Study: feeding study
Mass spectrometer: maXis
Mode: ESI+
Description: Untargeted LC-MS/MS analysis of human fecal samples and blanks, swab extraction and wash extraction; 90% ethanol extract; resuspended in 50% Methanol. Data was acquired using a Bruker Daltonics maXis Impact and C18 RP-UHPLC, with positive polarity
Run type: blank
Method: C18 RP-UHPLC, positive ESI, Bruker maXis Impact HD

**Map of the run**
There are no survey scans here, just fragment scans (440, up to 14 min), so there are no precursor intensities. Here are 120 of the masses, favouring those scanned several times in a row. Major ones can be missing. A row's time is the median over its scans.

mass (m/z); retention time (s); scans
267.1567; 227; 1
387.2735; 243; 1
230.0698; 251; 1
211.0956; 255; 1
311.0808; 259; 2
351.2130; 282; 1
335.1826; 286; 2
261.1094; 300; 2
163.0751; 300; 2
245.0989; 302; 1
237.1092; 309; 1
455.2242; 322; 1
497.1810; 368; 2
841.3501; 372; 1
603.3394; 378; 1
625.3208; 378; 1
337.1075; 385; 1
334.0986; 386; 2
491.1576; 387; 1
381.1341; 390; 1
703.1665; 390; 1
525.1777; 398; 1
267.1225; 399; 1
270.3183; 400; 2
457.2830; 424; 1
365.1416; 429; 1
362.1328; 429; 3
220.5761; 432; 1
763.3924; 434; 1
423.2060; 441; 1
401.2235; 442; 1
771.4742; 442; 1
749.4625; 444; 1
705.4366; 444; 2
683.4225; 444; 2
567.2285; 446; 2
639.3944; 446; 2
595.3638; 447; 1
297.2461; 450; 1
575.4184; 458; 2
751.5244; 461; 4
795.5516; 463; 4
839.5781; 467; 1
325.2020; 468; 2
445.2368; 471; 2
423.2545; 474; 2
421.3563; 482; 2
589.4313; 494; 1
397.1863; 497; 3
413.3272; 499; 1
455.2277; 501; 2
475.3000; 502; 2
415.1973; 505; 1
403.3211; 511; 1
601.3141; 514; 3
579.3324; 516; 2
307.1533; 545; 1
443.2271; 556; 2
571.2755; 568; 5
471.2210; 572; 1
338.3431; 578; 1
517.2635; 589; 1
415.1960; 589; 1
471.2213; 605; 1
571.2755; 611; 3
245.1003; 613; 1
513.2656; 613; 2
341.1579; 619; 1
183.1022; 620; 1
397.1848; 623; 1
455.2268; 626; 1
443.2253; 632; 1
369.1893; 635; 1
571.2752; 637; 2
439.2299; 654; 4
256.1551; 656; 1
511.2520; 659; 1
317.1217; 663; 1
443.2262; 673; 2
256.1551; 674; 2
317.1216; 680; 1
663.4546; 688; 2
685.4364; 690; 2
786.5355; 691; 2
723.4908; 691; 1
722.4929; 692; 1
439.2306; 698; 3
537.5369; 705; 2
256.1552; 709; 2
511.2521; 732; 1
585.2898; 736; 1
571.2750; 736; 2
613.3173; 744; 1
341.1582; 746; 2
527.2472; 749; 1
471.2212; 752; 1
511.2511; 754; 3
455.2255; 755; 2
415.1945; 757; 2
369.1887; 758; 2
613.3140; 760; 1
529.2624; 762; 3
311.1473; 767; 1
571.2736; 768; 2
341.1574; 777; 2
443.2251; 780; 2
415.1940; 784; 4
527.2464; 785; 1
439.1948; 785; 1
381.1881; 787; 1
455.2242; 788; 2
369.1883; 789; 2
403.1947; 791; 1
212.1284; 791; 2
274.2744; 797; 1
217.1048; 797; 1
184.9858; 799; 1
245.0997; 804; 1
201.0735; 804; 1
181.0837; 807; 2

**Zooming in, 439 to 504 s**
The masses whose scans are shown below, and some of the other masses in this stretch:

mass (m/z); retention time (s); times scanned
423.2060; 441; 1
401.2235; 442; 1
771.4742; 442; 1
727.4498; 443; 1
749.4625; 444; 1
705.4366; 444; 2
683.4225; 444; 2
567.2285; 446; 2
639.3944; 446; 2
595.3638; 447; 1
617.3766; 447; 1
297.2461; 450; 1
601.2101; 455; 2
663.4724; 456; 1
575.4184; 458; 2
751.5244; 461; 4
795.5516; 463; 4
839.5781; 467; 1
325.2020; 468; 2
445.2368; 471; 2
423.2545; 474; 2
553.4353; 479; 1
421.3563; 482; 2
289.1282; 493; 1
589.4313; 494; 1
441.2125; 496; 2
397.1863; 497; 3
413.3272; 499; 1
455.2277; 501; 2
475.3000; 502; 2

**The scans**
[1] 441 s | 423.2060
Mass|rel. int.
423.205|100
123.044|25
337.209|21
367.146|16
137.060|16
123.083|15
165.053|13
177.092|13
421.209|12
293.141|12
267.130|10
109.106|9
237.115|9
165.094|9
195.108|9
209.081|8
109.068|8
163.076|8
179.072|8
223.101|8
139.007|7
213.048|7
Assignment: Mass differences fit C4H8 to 367.146.

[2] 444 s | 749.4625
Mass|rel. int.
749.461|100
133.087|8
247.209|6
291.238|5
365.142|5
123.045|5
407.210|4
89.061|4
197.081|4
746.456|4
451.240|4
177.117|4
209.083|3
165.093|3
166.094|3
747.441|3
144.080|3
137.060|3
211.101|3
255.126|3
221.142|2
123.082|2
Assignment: By mass alone: 89.061 C4H9O2+. Often a marker: 89.061 (polyethylene glycol unit); isomers are possible.

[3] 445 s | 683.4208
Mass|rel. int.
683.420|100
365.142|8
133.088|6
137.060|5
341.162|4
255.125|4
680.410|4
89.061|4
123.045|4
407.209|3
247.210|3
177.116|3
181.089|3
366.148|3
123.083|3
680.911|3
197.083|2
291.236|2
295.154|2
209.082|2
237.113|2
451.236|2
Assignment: By mass alone: 89.061 C4H9O2+. Often a marker: 89.061 (polyethylene glycol unit); isomers are possible.

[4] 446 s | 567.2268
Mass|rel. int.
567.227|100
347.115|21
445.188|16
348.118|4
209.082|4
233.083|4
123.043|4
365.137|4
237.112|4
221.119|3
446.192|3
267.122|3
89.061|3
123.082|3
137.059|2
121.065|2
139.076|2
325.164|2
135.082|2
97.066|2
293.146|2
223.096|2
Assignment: By mass alone: 97.066 C6H9O+, 89.061 C4H9O2+.

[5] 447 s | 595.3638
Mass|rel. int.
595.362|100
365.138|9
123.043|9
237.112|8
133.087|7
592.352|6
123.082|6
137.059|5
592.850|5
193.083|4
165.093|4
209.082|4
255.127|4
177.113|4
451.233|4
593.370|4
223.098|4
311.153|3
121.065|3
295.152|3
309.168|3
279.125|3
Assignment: No annotation.

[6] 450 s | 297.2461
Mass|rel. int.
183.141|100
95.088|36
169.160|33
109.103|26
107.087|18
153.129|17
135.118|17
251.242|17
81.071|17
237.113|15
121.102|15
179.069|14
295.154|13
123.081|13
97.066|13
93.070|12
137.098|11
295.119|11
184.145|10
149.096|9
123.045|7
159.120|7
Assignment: Mass differences fit CH2O2 to 251.242. By mass alone: 135.118 C10H15+, 121.102 C9H13+, 107.087 C8H11+, 93.070 C7H9+, 81.071 C6H9+.

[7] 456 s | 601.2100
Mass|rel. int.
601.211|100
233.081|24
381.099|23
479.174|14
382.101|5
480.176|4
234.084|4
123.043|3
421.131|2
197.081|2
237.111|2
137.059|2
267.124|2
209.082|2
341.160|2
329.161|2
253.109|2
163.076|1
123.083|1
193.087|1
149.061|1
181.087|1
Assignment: Candidate ion formulas, none certain: C22H37N2O17+ 0.11.

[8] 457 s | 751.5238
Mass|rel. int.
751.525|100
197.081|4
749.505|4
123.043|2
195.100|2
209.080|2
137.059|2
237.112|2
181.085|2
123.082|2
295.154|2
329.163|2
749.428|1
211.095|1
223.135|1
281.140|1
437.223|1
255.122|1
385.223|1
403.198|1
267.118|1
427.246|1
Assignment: Best ion formula, uncertain: C37H76NaO13+. Another ion of the same compound would help confirm this.
Peak assignments: m/z 751.525 C37H76NaO13+ precursor | m/z 329.163 C16H25O7+ | m/z 281.140 C15H21O5+ | m/z 223.135 C13H19O3+

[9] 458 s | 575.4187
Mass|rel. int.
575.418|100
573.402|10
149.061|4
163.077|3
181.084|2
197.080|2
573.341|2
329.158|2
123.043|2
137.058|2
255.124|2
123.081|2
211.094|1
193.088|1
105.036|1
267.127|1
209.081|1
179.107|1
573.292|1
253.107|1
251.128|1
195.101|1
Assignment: Unknown.

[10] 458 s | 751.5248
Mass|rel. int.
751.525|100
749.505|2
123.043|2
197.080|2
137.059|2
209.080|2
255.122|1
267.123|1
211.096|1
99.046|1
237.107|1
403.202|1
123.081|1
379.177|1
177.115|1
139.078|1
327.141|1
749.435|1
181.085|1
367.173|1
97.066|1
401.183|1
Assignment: Best ion formula, uncertain: C37H76NaO13+. Another ion of the same compound would help confirm this.
Peak assignments: m/z 751.525 C37H76NaO13+ precursor | m/z 97.066 C6H9O+

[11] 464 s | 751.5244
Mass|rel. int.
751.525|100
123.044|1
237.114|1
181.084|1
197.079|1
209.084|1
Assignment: Best ion formula, uncertain: C37H76NaO13+. Another ion of the same compound would help confirm this.

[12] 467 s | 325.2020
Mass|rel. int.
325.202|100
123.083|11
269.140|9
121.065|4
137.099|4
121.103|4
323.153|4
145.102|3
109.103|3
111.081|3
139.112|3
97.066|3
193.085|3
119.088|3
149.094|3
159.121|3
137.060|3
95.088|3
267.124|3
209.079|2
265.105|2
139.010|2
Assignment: Best ion formula, uncertain: C18H29O5+. A better scan would help confirm this.

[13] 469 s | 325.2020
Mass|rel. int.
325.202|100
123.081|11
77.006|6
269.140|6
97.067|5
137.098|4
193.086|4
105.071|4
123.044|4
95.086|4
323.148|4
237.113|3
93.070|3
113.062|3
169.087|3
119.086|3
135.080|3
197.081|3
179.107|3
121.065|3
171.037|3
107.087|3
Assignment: Best ion formula, uncertain: C18H29O5+. A better scan would help confirm this.
Peak assignments: m/z 325.202 C18H29O5+ precursor | m/z 269.140 C14H21O5+ (loss of C4H8) | m/z 179.107 C11H15O2+ (loss of C7H14O3) | m/z 169.087 C9H13O3+ (loss of C9H16O2) | m/z 135.080 C9H11O+ (loss of C9H18O4) | m/z 119.086 C9H11+ | m/z 107.087 C8H11+ | m/z 105.071 C8H9+ | m/z 97.067 C6H9O+ | m/z 95.086 C7H11+ | m/z 93.070 C7H9+

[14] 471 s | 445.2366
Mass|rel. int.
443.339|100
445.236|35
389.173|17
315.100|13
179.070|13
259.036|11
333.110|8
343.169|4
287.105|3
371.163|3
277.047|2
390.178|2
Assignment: Best ion formula, uncertain: C20H39NaO7P+. A better scan would help confirm this.

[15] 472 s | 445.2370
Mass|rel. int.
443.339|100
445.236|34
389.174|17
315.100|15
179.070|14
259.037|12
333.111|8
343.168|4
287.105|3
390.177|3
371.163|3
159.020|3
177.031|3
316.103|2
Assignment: Best ion formula, uncertain: C20H39NaO7P+. A better scan would help confirm this. Much of the strong signal is not assigned to this ion.

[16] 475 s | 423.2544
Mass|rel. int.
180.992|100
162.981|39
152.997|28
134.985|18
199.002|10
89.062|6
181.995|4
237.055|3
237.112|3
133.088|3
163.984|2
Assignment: Likely formula C20H39O7P ([M+H]+, ion C20H40O7P+). A better scan would help confirm this.
Structure candidates for C20H39O7P [M+H]+, most likely first: dibutyl 2-dibutoxyphosphorylbutanedioate, CCCCOC(=O)CC(C(=O)OCCCC)P(=O)(OCCCC)OCCCC, p=0.45 | something else, p=0.55
Peak assignments: m/z 180.992 C4H6O6P+ | m/z 162.981 C4H4O5P+ | m/z 134.985 C3H4O4P+

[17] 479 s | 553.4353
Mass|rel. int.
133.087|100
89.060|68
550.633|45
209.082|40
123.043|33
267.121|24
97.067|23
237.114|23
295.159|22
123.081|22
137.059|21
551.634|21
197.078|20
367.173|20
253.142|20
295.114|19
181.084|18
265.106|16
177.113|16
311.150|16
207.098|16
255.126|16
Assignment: By mass alone: 89.060 C4H9O2+. Often a marker: 89.060 (polyethylene glycol unit); isomers are possible.

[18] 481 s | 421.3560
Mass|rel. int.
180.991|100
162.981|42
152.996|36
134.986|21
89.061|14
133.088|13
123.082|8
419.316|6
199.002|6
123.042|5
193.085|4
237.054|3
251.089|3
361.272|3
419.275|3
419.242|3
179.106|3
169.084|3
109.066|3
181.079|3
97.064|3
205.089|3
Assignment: Best ion formula, uncertain: C23H49O6+. Much of the strong signal is not assigned to this ion.

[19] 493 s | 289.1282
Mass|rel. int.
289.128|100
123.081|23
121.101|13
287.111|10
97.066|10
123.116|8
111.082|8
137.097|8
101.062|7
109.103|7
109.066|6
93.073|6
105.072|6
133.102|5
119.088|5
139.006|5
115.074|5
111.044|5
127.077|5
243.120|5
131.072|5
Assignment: Candidate ion formulas, none certain: C17H21O2S+ 0.09. Mass differences fit C6H10O5 to 127.077, C6H12O6 to 109.066. By mass alone: 121.101 C9H13+, 109.103 C8H13+.

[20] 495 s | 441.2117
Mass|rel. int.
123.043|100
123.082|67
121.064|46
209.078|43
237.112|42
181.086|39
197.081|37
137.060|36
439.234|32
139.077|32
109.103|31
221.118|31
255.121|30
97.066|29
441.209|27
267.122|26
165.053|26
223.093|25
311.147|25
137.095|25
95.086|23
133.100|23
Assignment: By mass alone: 109.103 C8H13+, 97.066 C6H9O+, 95.086 C7H11+.

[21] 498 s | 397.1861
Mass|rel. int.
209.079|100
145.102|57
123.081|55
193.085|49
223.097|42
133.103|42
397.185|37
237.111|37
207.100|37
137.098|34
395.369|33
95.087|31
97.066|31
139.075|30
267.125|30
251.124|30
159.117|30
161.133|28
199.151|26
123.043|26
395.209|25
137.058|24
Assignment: Best ion formula, uncertain: C18H30NaO8+. The call may need more than this one scan.
Peak assignments: m/z 397.185 C18H30NaO8+ precursor | m/z 251.124 C12H20NaO4+ (loss of C6H10O4) | m/z 223.097 C12H15O4+ | m/z 161.133 C12H17+ | m/z 159.117 C12H15+ | m/z 145.102 C11H13+ | m/z 139.075 C8H11O2+ | m/z 137.098 C9H13O+ | m/z 133.103 C10H13+ | m/z 97.066 C6H9O+ | m/z 95.087 C7H11+

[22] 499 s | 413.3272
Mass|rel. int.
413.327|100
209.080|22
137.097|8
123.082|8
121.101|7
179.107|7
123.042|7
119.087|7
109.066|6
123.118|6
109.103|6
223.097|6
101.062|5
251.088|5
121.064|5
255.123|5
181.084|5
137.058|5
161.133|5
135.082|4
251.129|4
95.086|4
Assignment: By mass alone: 123.118 C9H15+, 109.066 C7H9O+, 95.086 C7H11+.

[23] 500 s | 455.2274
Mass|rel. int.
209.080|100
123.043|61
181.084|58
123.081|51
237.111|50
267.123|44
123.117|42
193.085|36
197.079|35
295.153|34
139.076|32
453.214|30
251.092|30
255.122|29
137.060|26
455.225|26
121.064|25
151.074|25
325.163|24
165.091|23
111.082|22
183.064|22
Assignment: Likely formula C21H36O9 ([M+Na]+, ion C21H36NaO9+). A better scan would help confirm this.
Peak assignments: m/z 455.225 C21H36NaO9+ precursor | m/z 165.091 C10H13O2+ | m/z 139.076 C8H11O2+ | m/z 123.117 C9H15+ | m/z 111.082 C7H11O+

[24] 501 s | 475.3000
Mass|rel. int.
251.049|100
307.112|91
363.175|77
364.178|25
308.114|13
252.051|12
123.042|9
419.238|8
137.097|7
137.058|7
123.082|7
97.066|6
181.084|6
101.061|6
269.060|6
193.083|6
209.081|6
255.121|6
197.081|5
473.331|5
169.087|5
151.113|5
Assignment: Best ion formula, uncertain: C28H44O4P+. Class: Organic phosphoric acids and derivatives.
Peak assignments: m/z 419.238 C24H36O4P+ (loss of C4H8) | m/z 363.175 C20H28O4P+ (loss of C8H16) | m/z 307.112 C16H20O4P+ (loss of C12H24) | m/z 151.113 C10H15O+ | m/z 137.097 C9H13O+ | m/z 97.066 C6H9O+

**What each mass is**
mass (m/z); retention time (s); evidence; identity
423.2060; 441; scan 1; not assigned
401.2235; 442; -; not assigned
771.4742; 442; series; likely an ethoxylated polymer, in a series with steps of C2H4O
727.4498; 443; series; likely an ethoxylated polymer, in a series with steps of C2H4O
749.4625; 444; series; likely an ethoxylated polymer, in a series with steps of C2H4O
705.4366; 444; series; likely an ethoxylated polymer, in a series with steps of C2H4O
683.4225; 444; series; likely an ethoxylated polymer, in a series with steps of C2H4O
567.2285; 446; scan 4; not assigned
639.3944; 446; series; likely an ethoxylated polymer, in a series with steps of C2H4O
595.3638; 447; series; likely an ethoxylated polymer, in a series with steps of C2H4O
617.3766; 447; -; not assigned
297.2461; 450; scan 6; not assigned
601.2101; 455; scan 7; not assigned
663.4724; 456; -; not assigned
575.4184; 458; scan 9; not assigned
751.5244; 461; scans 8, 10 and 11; tentatively C37H76NaO13+
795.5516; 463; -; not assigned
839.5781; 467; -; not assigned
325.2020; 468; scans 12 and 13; tentatively C18H29O5+
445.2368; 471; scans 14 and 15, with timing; probably [M+Na]+ of the molecule that gives 423.2545 (C20H39O7P)
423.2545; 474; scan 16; probably C20H39O7P [M+H]+
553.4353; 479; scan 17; not assigned
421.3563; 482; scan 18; tentatively C23H49O6+ (the spectrum may be mixed)
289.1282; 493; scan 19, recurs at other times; not assigned (perhaps background, or a peak's tail)
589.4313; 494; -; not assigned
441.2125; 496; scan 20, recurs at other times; not assigned (perhaps background, or a peak's tail)
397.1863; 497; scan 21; tentatively C18H30NaO8+
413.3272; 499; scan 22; not assigned
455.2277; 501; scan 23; probably C21H36O9 [M+Na]+
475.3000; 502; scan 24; tentatively C28H44O4P+

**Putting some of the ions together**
- At 474 s, 2 masses probably come from one molecule, C20H39O7P: 423.2545 [M+H]+ and 445.2368 [M+Na]+.